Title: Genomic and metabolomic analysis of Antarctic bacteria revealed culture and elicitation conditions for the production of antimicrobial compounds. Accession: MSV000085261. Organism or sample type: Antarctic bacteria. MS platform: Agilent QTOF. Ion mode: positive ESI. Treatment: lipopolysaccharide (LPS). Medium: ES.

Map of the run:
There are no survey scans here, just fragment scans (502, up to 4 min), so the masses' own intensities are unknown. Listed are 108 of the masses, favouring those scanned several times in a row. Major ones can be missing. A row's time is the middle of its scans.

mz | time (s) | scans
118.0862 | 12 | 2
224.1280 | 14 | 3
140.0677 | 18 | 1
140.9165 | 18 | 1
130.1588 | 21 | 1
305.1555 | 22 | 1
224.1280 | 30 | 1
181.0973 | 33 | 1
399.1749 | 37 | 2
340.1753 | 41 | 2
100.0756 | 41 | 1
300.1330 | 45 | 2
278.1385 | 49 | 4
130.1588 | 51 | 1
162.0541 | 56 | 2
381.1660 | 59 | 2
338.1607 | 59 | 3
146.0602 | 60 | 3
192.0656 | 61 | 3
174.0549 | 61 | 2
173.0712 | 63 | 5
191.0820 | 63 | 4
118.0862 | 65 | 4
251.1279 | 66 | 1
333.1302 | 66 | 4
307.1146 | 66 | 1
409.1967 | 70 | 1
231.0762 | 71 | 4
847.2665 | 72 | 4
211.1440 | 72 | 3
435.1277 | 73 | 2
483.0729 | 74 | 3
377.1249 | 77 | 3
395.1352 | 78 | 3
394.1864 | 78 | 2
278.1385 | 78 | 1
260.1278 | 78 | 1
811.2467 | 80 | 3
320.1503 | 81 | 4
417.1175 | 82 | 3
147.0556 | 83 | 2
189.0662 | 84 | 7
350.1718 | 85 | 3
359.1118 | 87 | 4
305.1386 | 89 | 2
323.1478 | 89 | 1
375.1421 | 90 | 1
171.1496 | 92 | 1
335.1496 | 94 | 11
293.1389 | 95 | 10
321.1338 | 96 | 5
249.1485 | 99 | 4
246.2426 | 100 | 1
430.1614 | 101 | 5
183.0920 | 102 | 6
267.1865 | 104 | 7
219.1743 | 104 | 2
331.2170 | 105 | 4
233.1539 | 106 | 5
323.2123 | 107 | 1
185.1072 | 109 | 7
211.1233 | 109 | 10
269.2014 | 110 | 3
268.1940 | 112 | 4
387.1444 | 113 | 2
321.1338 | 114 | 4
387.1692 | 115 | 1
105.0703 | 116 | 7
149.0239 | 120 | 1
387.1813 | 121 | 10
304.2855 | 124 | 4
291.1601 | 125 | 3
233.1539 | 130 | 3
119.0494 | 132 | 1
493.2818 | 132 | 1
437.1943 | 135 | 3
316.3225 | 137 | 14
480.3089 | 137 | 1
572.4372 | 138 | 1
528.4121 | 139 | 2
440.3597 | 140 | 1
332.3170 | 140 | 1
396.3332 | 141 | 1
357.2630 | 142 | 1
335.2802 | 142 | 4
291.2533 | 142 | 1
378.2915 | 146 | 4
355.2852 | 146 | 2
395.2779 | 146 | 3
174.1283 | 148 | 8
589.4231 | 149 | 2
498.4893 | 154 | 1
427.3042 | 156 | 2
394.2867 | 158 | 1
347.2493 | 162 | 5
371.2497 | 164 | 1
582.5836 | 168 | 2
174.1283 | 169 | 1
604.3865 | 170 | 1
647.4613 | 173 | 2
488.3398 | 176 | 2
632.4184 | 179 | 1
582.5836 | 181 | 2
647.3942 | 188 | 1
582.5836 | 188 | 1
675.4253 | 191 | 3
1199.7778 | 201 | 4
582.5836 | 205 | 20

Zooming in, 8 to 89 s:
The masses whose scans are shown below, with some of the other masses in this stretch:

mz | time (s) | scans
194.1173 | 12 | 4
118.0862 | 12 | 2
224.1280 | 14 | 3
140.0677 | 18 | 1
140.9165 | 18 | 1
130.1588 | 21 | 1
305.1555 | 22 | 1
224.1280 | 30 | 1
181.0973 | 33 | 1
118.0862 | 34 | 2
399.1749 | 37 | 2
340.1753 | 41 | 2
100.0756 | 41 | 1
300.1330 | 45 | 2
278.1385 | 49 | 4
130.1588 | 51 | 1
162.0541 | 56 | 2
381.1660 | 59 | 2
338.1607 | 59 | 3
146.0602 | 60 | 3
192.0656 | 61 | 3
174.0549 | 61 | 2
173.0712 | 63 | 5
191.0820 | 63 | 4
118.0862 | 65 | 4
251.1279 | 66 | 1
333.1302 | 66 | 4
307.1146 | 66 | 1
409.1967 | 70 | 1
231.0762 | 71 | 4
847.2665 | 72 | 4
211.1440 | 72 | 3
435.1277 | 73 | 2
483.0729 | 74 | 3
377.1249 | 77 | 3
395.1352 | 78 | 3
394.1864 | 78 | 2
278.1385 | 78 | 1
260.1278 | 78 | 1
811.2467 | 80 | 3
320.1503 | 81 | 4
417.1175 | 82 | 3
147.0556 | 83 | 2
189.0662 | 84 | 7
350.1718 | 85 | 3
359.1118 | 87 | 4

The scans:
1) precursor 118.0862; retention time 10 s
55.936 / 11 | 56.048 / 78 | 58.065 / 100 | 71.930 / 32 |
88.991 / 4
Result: Composition C5H12NO2+; not identified further. Confidence 0.99.
Fragment ions: 58.065 C3H8N+ (C2H4O2 lost); 56.048 C3H6N+ (C2H6O2 lost)

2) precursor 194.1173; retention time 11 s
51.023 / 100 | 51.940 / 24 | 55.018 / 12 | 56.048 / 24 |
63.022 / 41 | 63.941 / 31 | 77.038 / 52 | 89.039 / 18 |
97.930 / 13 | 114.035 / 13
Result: Ion C11H16NO2+, likely [M+H]+ of C11H15NO2; structure open. Confidence 0.95.
Fragment ions: 89.039 C7H5+; 77.038 C6H5+; 63.022 C5H3+; 56.048 C3H6N+; 55.018 C3H3O+; 51.023 C4H3+

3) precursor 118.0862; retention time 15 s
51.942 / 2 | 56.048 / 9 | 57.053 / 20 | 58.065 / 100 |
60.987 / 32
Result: Composition C5H12NO2+; not identified further. Confidence 1.00.
Fragment ions: 58.065 C3H8N+ (C2H4O2 lost)

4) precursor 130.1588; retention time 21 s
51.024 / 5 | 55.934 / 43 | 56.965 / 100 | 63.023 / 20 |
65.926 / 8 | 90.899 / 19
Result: Ion formula probably C8H20N+. Some main peaks are unassigned, so the spectrum may be mixed.

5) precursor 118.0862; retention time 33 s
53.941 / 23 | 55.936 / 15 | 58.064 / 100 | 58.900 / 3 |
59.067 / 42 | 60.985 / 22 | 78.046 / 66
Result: Ion formula probably C5H12NO2+. Some main peaks are unassigned, so the spectrum may be mixed.

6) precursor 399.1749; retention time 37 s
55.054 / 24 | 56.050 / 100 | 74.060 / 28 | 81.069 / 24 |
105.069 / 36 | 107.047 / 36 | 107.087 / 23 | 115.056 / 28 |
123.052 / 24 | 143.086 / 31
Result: Fragments with one fitting formula: 143.086 C11H11+, 107.087 C8H11+, 74.060 C3H8NO+, 56.050 C3H6N+, 55.054 C4H7+.

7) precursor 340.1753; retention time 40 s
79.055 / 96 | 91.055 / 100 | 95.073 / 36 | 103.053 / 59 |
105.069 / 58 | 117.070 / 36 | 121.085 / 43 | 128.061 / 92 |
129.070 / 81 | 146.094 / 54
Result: Ion formula probably C17H26NO6+. Another ion of the same compound would help confirm this. Confidence 0.61.
Fragment ions: 129.070 C10H9+; 121.085 C5H13O3+; 117.070 C9H9+; 105.069 C8H9+; 103.053 C8H7+; 91.055 C7H7+; 79.055 C6H7+

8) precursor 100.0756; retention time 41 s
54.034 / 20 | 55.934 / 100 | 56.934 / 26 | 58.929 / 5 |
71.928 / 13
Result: Ion formula probably C5H10NO+. Some main peaks are unassigned, so the spectrum may be mixed.

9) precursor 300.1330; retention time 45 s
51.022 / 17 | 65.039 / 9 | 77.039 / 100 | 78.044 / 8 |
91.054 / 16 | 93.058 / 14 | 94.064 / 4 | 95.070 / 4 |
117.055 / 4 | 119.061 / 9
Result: Ion C16H18N3O3+, likely [M+H]+ of C16H17N3O3; structure open. Confidence 0.77.
Fragment ions: 119.061 C7H7N2+; 91.054 C7H7+; 77.039 C6H5+; 65.039 C5H5+; 51.022 C4H3+

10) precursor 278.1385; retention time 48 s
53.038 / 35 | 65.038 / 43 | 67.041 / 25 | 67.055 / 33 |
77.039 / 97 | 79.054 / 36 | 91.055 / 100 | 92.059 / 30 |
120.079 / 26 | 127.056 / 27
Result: Ion C15H20NO4+, likely [M+H]+ of C15H19NO4; structure open. Confidence 0.83.
Fragment ions: 120.079 C8H10N+; 91.055 C7H7+; 79.054 C6H7+; 77.039 C6H5+; 67.055 C5H7+; 65.038 C5H5+; 53.038 C4H5+

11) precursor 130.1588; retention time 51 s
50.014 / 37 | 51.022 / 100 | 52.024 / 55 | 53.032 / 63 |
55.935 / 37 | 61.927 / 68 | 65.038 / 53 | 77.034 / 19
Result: Ion formula probably C8H20N+. Some main peaks are unassigned, so the spectrum may be mixed.

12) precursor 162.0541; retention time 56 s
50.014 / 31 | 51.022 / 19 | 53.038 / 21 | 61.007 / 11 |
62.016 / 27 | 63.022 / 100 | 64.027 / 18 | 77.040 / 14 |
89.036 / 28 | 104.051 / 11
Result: Composition C9H8NO2+; not identified further. Confidence 0.99.
Fragment ions: 104.051 C7H6N+ (C2H2O2 lost); 63.022 C5H3+ (C4H5NO2 lost); 53.038 C4H5+; 51.022 C4H3+

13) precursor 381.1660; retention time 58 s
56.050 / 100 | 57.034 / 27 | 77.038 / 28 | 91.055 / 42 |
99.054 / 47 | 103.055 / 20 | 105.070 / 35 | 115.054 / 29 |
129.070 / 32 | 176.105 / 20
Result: Fragments with one fitting formula: 129.070 C10H9+, 115.054 C9H7+, 105.070 C8H9+, 91.055 C7H7+, 57.034 C3H5O+, 56.050 C3H6N+. Possible markers: 91.055 (benzyl or tropylium).

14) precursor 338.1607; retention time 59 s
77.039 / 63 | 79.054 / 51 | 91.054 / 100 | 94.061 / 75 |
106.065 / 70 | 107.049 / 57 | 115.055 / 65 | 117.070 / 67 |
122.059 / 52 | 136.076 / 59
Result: Ion formula probably C17H24NO6+. This scan alone may not settle the call. Confidence 0.73.
Fragment ions: 136.076 C8H10NO+; 122.059 C7H8NO+; 117.070 C9H9+; 115.055 C9H7+; 107.049 C7H7O+; 106.065 C7H8N+; 91.054 C7H7+; 79.054 C6H7+; 77.039 C6H5+

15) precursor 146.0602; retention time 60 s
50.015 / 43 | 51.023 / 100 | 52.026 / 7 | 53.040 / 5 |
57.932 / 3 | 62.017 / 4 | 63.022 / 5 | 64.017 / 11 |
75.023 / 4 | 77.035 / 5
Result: Composition C9H8NO+; not identified further. Confidence 1.00.
Fragment ions: 64.017 C4H2N+ (C5H6O lost); 63.022 C5H3+ (C4H5NO lost); 51.023 C4H3+ (C5H5NO lost)

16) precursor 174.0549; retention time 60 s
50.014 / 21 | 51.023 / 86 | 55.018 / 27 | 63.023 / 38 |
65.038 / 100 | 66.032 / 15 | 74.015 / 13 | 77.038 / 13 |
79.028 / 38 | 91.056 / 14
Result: Ion C10H8NO2+, likely [M+H]+ of C10H7NO2; structure open. Confidence 0.81.
Fragment ions: 77.038 C6H5+ (C4H3NO2 lost); 66.032 C4H4N+; 65.038 C5H5+; 63.023 C5H3+; 55.018 C3H3O+; 51.023 C4H3+

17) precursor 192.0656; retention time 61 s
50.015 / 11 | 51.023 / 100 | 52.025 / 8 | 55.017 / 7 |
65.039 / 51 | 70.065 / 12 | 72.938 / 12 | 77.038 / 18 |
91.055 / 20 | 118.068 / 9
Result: Composition C10H10NO3+; not identified further. Confidence 0.96.
Fragment ions: 91.055 C7H7+; 77.038 C6H5+; 65.039 C5H5+; 55.017 C3H3O+; 51.023 C4H3+

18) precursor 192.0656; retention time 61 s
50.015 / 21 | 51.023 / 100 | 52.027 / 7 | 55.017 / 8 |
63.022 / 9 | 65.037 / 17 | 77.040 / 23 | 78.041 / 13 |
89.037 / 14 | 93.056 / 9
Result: Composition C10H10NO3+; not identified further. Confidence 1.00.
Fragment ions: 89.037 C7H5+; 77.040 C6H5+; 65.037 C5H5+; 63.022 C5H3+; 55.017 C3H3O+; 51.023 C4H3+

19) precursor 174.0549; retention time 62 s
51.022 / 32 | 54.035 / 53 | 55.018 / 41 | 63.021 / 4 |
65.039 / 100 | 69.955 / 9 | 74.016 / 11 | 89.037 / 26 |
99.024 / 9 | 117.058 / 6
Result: Ion formula probably C10H8NO2+. Confidence 0.61.
Fragment ions: 65.039 C5H5+; 63.021 C5H3+; 55.018 C3H3O+; 54.035 C3H4N+; 51.022 C4H3+

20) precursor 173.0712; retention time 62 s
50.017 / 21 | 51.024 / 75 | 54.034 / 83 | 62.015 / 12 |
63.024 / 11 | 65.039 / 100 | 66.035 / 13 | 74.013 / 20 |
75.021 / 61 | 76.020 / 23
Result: Ion C10H9N2O+, likely [M+H]+ of C10H8N2O; structure open. Confidence 0.85.
Fragment ions: 65.039 C5H5+; 63.024 C5H3+; 54.034 C3H4N+; 51.024 C4H3+

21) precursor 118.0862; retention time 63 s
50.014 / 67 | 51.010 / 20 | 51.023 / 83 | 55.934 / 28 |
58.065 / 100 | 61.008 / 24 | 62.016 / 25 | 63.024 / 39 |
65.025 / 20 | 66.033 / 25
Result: Ion formula probably C5H12NO2+. Confidence 0.67.
Fragment ions: 66.033 C4H4N+; 58.065 C3H8N+ (C2H4O2 lost); 51.023 C4H3+

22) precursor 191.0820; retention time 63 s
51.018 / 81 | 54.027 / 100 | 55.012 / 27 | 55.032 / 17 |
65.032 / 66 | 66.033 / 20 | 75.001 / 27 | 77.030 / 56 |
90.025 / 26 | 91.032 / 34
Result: Comes out with scan 16, and together they fit one molecule, C10H7NO2, as [M+H]+ there and [M+NH4]+ here. That would make the ion C10H11N2O2+.

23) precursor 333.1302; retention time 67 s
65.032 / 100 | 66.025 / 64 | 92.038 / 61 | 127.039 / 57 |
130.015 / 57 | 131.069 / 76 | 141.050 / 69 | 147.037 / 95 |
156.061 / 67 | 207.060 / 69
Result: Not annotated.

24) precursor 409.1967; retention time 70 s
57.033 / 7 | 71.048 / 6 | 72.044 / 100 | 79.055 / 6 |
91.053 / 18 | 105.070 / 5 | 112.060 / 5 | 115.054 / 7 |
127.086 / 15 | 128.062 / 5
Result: Fragments with one fitting formula: 115.054 C9H7+, 79.055 C6H7+, 72.044 C3H6NO+, 57.033 C3H5O+.

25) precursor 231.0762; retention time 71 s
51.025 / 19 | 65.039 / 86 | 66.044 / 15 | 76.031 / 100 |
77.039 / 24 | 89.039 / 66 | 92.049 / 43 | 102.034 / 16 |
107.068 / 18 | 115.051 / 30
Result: Ion formula probably C12H11N2O3+. Confidence 0.65.
Fragment ions: 115.051 C4H7N2O2+; 102.034 C7H4N+; 92.049 C6H6N+; 89.039 C7H5+; 77.039 C6H5+; 65.039 C5H5+

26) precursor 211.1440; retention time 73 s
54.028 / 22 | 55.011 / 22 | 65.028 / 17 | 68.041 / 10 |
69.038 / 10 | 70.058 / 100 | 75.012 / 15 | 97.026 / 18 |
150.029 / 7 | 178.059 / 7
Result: Ion formula probably C11H19N2O2+. This scan alone may not settle the call. Some main peaks are unassigned, so the spectrum may be mixed.

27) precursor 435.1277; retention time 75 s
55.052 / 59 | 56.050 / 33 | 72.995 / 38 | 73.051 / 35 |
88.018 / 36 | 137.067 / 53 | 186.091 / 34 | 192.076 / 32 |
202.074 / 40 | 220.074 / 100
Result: Fragments with one fitting formula: 56.050 C3H6N+, 55.052 C4H7+.

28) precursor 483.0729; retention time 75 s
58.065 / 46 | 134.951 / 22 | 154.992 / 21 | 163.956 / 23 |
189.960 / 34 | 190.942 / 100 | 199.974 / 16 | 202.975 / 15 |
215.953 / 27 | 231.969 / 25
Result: Likely inorganic or metal-containing ion. This scan alone may not settle the call. Confidence 0.78.

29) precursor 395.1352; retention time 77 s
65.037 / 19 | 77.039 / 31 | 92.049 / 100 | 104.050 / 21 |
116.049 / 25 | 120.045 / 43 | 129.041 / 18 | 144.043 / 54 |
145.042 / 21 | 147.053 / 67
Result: Fragments with one fitting formula: 92.049 C6H6N+, 77.039 C6H5+.

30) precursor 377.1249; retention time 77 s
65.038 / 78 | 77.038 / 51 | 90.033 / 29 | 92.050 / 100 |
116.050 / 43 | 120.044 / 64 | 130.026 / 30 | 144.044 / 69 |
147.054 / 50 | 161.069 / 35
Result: Fragments with one fitting formula: 116.050 C8H6N+. Candidate ion formulas, none certain: C18H22N2O5P+, score 0.43; C17H21N4O4S+, score 0.09.

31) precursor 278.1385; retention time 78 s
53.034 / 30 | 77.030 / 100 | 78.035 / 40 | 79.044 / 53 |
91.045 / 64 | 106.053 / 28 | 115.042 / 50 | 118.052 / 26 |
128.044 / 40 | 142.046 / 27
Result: Composition C15H20NO4+; not identified further. This scan alone may not settle the call. Some main peaks are unassigned, so the spectrum may be mixed.

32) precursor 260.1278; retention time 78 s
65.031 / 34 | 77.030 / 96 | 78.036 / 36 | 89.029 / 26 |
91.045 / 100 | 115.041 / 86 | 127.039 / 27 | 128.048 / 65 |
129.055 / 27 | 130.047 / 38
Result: Ion formula probably C15H18NO3+. This scan alone may not settle the call. Some main peaks are unassigned, so the spectrum may be mixed.

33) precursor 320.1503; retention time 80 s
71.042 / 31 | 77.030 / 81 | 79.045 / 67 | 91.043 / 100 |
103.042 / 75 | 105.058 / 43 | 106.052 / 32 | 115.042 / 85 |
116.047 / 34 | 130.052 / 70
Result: Ion formula probably C17H22NO5+. This scan alone may not settle the call.

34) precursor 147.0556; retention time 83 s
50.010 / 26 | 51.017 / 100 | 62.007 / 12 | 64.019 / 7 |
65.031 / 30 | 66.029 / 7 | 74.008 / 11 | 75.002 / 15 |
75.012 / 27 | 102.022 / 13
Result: Composition C8H7N2O+; not identified further. This scan alone may not settle the call. Some main peaks are unassigned, so the spectrum may be mixed.

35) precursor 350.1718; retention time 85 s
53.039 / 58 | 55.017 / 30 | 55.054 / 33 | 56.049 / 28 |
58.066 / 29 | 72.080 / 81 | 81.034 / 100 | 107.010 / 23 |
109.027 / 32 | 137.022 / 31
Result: Fragments with one fitting formula: 72.080 C4H10N+, 58.066 C3H8N+, 56.049 C3H6N+, 55.054 C4H7+, 55.017 C3H3O+, 53.039 C4H5+. Candidate ion formulas, none certain: C14H28N3O5S+, score 0.08.

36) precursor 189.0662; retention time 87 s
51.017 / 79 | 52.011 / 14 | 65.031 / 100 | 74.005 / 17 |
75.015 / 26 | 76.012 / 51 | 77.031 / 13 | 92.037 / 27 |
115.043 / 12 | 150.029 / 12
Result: Composition C10H9N2O2+; not identified further. This scan alone may not settle the call. Some main peaks are unassigned, so the spectrum may be mixed.

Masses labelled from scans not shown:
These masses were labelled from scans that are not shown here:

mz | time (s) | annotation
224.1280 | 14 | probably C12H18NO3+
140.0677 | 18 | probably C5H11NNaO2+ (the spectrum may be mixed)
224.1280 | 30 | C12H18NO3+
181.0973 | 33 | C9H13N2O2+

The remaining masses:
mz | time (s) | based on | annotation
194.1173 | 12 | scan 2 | probably C11H15NO2 [M+H]+
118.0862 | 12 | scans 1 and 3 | C5H12NO2+
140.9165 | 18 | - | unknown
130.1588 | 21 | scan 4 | tentatively C8H20N+ (the spectrum may be mixed)
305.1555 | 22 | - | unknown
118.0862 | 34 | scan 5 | tentatively C5H12NO2+ (the spectrum may be mixed)
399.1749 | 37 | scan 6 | unknown
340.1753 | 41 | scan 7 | tentatively C17H26NO6+
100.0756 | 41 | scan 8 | tentatively C5H10NO+ (the spectrum may be mixed)
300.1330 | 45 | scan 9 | probably C16H17N3O3 [M+H]+
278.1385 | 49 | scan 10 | probably C15H19NO4 [M+H]+
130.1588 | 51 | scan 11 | tentatively C8H20N+ (the spectrum may be mixed)
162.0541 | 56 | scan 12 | C9H8NO2+
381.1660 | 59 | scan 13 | unknown
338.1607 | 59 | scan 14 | tentatively C17H24NO6+
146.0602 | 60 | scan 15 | C9H8NO+
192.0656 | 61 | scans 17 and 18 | C10H10NO3+
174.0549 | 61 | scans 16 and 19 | probably C10H7NO2 [M+H]+
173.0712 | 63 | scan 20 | probably C10H8N2O [M+H]+
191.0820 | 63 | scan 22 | probably C10H11N2O2+ (the spectrum may be mixed)
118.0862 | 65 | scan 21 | tentatively C5H12NO2+
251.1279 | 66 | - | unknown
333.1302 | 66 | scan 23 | unknown
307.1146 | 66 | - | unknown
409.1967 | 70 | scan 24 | unknown
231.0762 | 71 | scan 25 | tentatively C12H11N2O3+
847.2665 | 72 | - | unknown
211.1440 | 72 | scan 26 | tentatively C11H19N2O2+ (the spectrum may be mixed)
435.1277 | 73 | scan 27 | unknown
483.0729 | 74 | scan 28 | probably an inorganic or metal-containing ion
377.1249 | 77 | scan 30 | unknown
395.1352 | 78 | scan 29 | unknown
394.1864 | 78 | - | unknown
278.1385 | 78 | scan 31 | probably C15H20NO4+ (the spectrum may be mixed)
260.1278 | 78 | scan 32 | tentatively C15H18NO3+ (the spectrum may be mixed)
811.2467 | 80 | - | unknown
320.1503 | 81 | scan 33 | tentatively C17H22NO5+
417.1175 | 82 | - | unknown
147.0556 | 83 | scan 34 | probably C8H7N2O+ (the spectrum may be mixed)
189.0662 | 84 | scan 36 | probably C10H9N2O2+ (the spectrum may be mixed)
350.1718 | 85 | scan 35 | unknown
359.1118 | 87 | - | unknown